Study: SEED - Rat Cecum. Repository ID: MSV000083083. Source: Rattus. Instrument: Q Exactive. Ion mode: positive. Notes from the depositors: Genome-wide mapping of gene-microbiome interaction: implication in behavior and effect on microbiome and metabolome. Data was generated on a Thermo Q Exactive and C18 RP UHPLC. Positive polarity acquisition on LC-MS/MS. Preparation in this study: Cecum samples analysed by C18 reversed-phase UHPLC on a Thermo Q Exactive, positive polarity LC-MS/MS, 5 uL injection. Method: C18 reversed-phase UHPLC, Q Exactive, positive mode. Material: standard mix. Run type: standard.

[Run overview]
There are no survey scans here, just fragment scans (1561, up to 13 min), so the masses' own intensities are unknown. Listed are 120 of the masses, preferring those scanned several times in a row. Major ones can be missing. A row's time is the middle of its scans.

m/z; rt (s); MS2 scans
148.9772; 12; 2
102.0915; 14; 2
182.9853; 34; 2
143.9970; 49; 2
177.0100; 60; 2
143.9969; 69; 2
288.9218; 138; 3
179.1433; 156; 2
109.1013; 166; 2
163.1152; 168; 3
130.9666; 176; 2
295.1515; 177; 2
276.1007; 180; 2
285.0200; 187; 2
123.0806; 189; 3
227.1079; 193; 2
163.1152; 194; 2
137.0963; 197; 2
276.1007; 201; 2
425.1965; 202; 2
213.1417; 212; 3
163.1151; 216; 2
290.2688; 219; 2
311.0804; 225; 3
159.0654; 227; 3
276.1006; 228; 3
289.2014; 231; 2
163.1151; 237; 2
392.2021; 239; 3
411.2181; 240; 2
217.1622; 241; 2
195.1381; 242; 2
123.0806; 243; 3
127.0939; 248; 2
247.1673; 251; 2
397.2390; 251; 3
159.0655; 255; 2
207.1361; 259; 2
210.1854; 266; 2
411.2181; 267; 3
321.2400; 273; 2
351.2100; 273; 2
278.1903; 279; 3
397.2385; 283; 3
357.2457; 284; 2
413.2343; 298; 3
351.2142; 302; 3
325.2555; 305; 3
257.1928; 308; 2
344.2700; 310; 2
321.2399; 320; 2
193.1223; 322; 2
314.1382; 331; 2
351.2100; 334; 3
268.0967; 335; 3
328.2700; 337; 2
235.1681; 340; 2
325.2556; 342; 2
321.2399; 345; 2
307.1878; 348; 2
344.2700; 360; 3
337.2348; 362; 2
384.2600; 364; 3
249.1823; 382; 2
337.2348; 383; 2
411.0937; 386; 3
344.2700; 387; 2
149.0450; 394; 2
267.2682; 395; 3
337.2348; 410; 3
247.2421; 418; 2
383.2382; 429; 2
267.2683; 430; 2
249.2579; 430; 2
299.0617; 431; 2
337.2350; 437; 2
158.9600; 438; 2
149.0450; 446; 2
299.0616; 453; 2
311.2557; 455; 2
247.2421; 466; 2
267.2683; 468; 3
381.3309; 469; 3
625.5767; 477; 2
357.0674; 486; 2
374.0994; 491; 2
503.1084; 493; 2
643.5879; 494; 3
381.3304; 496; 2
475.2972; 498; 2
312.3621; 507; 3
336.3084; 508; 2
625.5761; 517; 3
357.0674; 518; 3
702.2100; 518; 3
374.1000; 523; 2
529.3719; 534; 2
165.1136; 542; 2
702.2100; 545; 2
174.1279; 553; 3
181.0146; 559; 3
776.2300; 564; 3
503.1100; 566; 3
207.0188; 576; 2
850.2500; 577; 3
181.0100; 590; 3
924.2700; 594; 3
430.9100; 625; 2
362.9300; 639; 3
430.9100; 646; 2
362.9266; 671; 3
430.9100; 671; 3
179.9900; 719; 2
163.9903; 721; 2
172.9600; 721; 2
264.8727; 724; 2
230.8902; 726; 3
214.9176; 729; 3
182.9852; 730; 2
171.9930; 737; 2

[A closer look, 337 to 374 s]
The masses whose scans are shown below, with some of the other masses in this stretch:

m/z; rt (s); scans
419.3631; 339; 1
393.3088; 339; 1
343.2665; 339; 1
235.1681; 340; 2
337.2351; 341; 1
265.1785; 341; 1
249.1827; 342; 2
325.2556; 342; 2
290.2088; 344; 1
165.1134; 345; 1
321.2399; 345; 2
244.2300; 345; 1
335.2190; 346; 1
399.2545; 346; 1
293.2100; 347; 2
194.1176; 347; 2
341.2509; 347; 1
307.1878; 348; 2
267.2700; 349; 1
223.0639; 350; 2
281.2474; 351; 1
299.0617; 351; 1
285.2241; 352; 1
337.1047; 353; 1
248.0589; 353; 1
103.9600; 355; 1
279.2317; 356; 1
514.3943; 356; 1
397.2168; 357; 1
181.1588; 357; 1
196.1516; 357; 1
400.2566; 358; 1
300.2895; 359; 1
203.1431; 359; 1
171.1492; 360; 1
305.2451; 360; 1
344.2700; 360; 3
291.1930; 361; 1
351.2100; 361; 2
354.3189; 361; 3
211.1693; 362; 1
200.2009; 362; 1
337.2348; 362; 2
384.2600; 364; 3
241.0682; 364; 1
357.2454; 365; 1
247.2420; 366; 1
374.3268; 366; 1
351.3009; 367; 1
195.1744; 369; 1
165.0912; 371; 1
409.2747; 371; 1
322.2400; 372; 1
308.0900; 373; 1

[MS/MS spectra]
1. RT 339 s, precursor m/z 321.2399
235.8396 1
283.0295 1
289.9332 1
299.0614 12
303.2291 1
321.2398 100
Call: Tentative composition C18H34NaO3+.

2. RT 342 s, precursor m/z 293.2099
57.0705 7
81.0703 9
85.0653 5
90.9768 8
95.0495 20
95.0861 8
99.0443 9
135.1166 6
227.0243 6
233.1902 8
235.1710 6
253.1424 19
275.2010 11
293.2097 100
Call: Ion formula C18H29O3+; adduct and structure open. This scan alone may not settle the call.
Fragment ions: m/z 57.0705 C4H9+; m/z 81.0703 C6H9+; m/z 85.0653 C5H9O+; m/z 95.0495 C6H7O+ loss of C12H22O2; m/z 95.0861 C7H11+ loss of C11H18O3; m/z 99.0443 C5H7O2+ loss of C13H22O; m/z 135.1166 C10H15+ loss of C8H14O3; m/z 233.1902 C16H25O+ loss of C2H4O2; m/z 275.2010 C18H27O2+ loss of H2O; m/z 293.2097 precursor

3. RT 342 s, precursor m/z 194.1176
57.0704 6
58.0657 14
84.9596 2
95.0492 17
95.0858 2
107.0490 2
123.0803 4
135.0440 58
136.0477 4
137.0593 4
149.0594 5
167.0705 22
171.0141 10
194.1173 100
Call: Ion formula C11H16NO2+; adduct and structure open.
Fragment ions: m/z 57.0704 C4H9+ loss of C7H7NO2; m/z 58.0657 C3H8N+ loss of C8H8O2; m/z 95.0492 C6H7O+ loss of C5H9NO; m/z 95.0858 C7H11+ loss of C4H5NO2; m/z 123.0803 C8H11O+ loss of C3H5NO; m/z 135.0440 C8H7O2+ loss of C3H9N; m/z 137.0593 C8H9O2+ loss of C3H7N; m/z 149.0594 C9H9O2+ loss of C2H7N; m/z 194.1173 precursor

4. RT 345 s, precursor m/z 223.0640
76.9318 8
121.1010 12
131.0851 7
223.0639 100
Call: Tentative composition C9H19S3+. This scan alone may not settle the call.

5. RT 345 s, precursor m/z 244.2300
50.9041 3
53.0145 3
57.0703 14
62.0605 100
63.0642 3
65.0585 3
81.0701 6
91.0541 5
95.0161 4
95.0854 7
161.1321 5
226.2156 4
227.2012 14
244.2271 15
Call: Unassigned.

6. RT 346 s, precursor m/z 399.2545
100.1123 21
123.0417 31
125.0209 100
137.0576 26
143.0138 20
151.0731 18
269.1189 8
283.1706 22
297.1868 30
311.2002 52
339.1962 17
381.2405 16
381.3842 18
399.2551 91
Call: Tentative composition C25H35O4+.

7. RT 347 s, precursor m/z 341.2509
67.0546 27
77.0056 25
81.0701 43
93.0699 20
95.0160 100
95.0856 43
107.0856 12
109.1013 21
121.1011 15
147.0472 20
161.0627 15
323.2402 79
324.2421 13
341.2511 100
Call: The ion is best explained as C20H37O2S+.
Fragment ions: m/z 67.0546 C5H7+; m/z 77.0056 C2H5OS+; m/z 81.0701 C6H9+; m/z 93.0699 C7H9+; m/z 95.0160 C2H7O2S+; m/z 95.0856 C7H11+; m/z 107.0856 C8H11+; m/z 109.1013 C8H13+; m/z 121.1011 C9H13+; m/z 147.0472 C6H11O2S+ loss of C14H26; m/z 161.0627 C7H13O2S+ loss of C13H24; m/z 323.2402 C20H35OS+ loss of H2O; m/z 341.2511 precursor

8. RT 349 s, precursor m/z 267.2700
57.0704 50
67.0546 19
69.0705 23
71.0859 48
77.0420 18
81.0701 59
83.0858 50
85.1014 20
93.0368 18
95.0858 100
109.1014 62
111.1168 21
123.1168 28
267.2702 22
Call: Ion formula C18H35O+; adduct and structure open. Likely class: Fatty Acyls.
Fragment ions: m/z 57.0704 C4H9+; m/z 67.0546 C5H7+; m/z 69.0705 C5H9+ loss of C13H26O; m/z 71.0859 C5H11+ loss of C13H24O; m/z 81.0701 C6H9+ loss of C12H26O; m/z 83.0858 C6H11+ loss of C12H24O; m/z 85.1014 C6H13+ loss of C12H22O; m/z 95.0858 C7H11+ loss of C11H24O; m/z 109.1014 C8H13+ loss of C10H22O; m/z 111.1168 C8H15+ loss of C10H20O; m/z 123.1168 C9H15+ loss of C9H20O; m/z 267.2702 precursor

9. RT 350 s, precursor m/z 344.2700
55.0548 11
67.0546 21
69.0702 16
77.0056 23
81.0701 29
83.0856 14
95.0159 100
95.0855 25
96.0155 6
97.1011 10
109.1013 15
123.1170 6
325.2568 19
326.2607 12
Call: Losses from the precursor: H2O to 326.2607. Low-mass fragments fit 123.1170 C9H15+, 109.1013 C8H13+, 97.1011 C7H13+, 95.0855 C7H11+, 83.0856 C6H11+, 81.0701 C6H9+, 69.0702 C5H9+, 67.0546 C5H7+, 55.0548 C4H7+.

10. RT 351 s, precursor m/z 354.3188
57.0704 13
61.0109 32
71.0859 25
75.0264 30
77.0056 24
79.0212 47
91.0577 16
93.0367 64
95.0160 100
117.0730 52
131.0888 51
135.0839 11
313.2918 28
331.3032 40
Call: Low-mass fragments fit 71.0859 C5H11+, 57.0704 C4H9+.

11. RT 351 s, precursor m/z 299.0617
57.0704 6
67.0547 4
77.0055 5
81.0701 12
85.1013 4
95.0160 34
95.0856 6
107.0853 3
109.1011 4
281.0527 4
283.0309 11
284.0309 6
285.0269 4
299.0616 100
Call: Low-mass fragments fit 95.0856 C7H11+, 85.1013 C6H13+, 81.0701 C6H9+, 67.0547 C5H7+, 57.0704 C4H9+. Tentative formulas, best first: C13H16ClN2O2S+ 0.47; C12H16N2O3PS+ 0.46.

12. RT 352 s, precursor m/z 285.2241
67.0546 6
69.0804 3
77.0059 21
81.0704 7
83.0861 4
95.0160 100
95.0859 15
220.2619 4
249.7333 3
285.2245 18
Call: Low-mass fragments fit 95.0859 C7H11+, 81.0704 C6H9+, 67.0546 C5H7+.

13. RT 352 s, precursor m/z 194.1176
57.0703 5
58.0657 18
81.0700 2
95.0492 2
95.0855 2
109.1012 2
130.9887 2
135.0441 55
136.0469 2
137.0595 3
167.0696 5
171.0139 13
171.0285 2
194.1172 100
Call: Tentatively (4-carboxyphenyl)methyl-trimethylazanium, C[N+](C)(C)Cc1ccc(C(=O)O)cc1 (C11H16NO2, [M]+).
Fragment ions: m/z 57.0703 C4H9+ loss of C7H7NO2; m/z 58.0657 C3H8N+ loss of C8H8O2; m/z 95.0855 C7H11+ loss of C4H5NO2; m/z 109.1012 C8H13+ loss of C3H3NO2; m/z 135.0441 C8H7O2+ loss of C3H9N; m/z 137.0595 C8H9O2+ loss of C3H7N; m/z 194.1172 precursor
Chance of each structure for C11H16NO2 [M]+: 0.54 (4-carboxyphenyl)methyl-trimethylazanium, C[N+](C)(C)Cc1ccc(C(=O)O)cc1; 0.06 (3-carboxyphenyl)methyl-trimethylazanium, C[N+](C)(C)Cc1cccc(C(=O)O)c1; 0.40 none of these

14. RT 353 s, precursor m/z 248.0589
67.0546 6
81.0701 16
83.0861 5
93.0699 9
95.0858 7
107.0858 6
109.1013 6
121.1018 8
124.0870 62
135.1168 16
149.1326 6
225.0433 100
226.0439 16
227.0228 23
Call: Low-mass fragments fit 109.1013 C8H13+, 107.0858 C8H11+, 95.0858 C7H11+, 93.0699 C7H9+, 81.0701 C6H9+, 67.0546 C5H7+.

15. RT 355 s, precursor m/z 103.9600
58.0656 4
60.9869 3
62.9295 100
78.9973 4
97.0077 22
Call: Reads as inorganic or metal-containing ion.

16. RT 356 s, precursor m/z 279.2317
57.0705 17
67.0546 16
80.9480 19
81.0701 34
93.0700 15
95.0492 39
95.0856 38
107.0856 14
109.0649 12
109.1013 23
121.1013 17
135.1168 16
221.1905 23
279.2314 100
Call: Ion formula C18H31O2+; adduct and structure open.
Fragment ions: m/z 57.0705 C4H9+; m/z 67.0546 C5H7+; m/z 81.0701 C6H9+ loss of C12H22O2; m/z 93.0700 C7H9+ loss of C11H22O2; m/z 95.0492 C6H7O+ loss of C12H24O; m/z 95.0856 C7H11+ loss of C11H20O2; m/z 107.0856 C8H11+ loss of C10H20O2; m/z 109.0649 C7H9O+ loss of C11H22O; m/z 109.1013 C8H13+ loss of C10H18O2; m/z 121.1013 C9H13+ loss of C9H18O2; m/z 135.1168 C10H15+ loss of C8H16O2; m/z 221.1905 C15H25O+ loss of C3H6O; m/z 279.2314 precursor

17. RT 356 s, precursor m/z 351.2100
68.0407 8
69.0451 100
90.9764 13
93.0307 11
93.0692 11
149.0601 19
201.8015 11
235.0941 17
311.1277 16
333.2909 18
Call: Low-mass fragments fit 93.0692 C7H9+, 69.0451 C3H5N2+. Tentative formulas, best first: C19H31N2O2S+ 0.09.

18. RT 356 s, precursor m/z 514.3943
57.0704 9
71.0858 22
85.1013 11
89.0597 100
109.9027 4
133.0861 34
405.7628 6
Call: C25H56NO9+; most likely C25H52O9 as [M+NH4]+. No structure assigned. Likely class: Organooxygen compounds.
Fragment ions: m/z 57.0704 C4H9+; m/z 71.0858 C5H11+; m/z 85.1013 C6H13+; m/z 89.0597 C4H9O2+; m/z 133.0861 C6H13O3+
Chance of each structure for C25H52O9 [M+NH4]+: 0.46 CCCCCCCCCOCCOCCOCCOCCOCCOCCOCCOCCO; 0.03 CC(C)CCCCCCOCCOCCOCCOCCOCCOCCOCCOCCO (in silico); 0.51 none of these

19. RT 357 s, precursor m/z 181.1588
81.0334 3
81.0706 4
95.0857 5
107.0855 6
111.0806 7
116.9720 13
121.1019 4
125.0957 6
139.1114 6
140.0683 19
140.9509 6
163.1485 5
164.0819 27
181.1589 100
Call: Tentative composition C12H21O+.

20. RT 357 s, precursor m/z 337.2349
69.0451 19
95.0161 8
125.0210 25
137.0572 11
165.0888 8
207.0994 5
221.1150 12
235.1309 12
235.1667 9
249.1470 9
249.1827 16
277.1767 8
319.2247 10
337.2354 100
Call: Losses from the precursor: H2O to 319.2247. Low-mass fragments fit 69.0451 C3H5N2+.

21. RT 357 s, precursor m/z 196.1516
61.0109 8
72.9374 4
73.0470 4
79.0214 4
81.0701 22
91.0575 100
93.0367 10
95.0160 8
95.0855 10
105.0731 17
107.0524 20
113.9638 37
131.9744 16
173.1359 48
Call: No annotation.

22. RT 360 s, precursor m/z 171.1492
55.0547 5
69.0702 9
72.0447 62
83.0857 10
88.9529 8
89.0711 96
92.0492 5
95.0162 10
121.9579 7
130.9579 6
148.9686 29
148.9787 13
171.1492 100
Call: C9H19N2O+; most likely C9H18N2O as [M+H]+. No structure assigned.
Fragment ions: m/z 55.0547 C4H7+ loss of C5H12N2O; m/z 69.0702 C5H9+ loss of C4H10N2O; m/z 72.0447 C3H6NO+ loss of C6H13N; m/z 83.0857 C6H11+ loss of C3H8N2O; m/z 89.0711 C3H9N2O+ loss of C6H10; m/z 92.0492 C6H6N+; m/z 171.1492 precursor
Chance of each structure for C9H18N2O [M+H]+: 0.30 3-Cyclohexyl-1,1-dimethylurea, CN(C)C(=O)NC1CCCCC1; 0.70 none of these

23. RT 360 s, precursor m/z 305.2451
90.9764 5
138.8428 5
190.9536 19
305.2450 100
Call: Ion formula C18H34NaO2+; adduct and structure open. This ion alone may not settle the call.

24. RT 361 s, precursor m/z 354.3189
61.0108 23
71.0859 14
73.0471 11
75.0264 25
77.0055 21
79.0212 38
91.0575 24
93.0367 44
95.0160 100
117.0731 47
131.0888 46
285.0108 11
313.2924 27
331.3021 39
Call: Low-mass fragments fit 71.0859 C5H11+.

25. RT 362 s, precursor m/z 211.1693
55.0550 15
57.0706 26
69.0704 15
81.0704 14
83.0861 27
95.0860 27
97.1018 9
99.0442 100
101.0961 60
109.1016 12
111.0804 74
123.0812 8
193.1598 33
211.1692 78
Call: Ion formula C13H23O2+; adduct and structure open.
Fragment ions: m/z 55.0550 C4H7+ loss of C9H16O2; m/z 57.0706 C4H9+ loss of C9H14O2; m/z 69.0704 C5H9+ loss of C8H14O2; m/z 81.0704 C6H9+ loss of C7H14O2; m/z 83.0861 C6H11+ loss of C7H12O2; m/z 95.0860 C7H11+ loss of C6H12O2; m/z 97.1018 C7H13+ loss of C6H10O2; m/z 99.0442 C5H7O2+ loss of C8H16; m/z 101.0961 C6H13O+ loss of C7H10O; m/z 109.1016 C8H13+ loss of C5H10O2; m/z 111.0804 C7H11O+ loss of C6H12O; m/z 123.0812 C8H11O+ loss of C5H12O; m/z 193.1598 C13H21O+ loss of H2O; m/z 211.1692 precursor

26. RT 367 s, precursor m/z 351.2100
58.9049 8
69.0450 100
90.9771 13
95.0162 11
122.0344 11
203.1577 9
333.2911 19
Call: Low-mass fragments fit 122.0344 C5H4N3O+, 69.0450 C3H5N2+. Tentative formulas, best first: C19H31N2O2S+ 0.28.

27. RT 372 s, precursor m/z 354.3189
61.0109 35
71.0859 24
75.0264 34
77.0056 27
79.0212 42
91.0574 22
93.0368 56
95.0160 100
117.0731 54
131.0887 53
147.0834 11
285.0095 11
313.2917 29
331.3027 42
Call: Low-mass fragments fit 71.0859 C5H11+.

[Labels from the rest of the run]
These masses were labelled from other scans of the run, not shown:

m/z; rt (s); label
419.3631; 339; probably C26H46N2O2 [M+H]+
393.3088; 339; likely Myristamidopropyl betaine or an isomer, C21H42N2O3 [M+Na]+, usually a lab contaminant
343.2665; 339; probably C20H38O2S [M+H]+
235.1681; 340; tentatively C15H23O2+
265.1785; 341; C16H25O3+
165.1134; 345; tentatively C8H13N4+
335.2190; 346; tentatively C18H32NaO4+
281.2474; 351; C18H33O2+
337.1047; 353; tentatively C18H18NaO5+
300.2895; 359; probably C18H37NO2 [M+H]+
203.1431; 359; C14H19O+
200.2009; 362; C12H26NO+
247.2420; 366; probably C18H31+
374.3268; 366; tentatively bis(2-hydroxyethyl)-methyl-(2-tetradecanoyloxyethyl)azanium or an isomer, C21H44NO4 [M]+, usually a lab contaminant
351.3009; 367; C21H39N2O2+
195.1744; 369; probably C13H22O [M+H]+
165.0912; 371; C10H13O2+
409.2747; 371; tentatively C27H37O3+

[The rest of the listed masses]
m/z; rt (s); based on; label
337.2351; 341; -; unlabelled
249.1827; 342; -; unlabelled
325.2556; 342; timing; probably [M+H-H2O]+ of the molecule that gives 343.2665 (C20H38O2S)
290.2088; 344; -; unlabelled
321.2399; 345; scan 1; tentatively C18H34NaO3+
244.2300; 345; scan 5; unlabelled
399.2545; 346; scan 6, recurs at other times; tentatively C25H35O4+ (perhaps background, or a peak's tail)
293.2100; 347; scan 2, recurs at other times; probably C18H29O3+ (perhaps background, or a peak's tail)
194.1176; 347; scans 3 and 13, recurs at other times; tentatively (4-carboxyphenyl)methyl-trimethylazanium, C11H16NO2 [M]+, usually a lab contaminant (perhaps background, or a peak's tail)
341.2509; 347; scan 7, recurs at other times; C20H37O2S+ (perhaps background, or a peak's tail)
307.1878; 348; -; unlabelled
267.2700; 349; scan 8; C18H35O+
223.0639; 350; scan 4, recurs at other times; tentatively C9H19S3+ (perhaps background, or a peak's tail)
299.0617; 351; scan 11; unlabelled
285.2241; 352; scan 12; unlabelled
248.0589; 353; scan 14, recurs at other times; unlabelled (perhaps background, or a peak's tail)
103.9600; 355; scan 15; probably an inorganic or metal-containing ion
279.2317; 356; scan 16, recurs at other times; C18H31O2+ (perhaps background, or a peak's tail)
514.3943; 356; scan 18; probably C25H52O9 [M+NH4]+
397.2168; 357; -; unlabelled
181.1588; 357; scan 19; tentatively C12H21O+
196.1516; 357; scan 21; unlabelled
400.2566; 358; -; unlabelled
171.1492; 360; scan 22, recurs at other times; probably C9H18N2O [M+H]+ (perhaps background, or a peak's tail)
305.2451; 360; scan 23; probably C18H34NaO2+
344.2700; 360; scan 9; unlabelled
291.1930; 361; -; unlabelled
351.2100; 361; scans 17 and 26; unlabelled
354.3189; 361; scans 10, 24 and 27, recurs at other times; unlabelled (perhaps background, or a peak's tail)
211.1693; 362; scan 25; C13H23O2+
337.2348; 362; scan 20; unlabelled
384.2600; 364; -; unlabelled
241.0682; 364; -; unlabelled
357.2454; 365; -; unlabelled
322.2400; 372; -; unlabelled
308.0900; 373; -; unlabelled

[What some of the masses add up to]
- At 339 s, 2 masses probably come from one molecule, C20H38O2S: 343.2665 [M+H]+ and 325.2556 [M+H-H2O]+.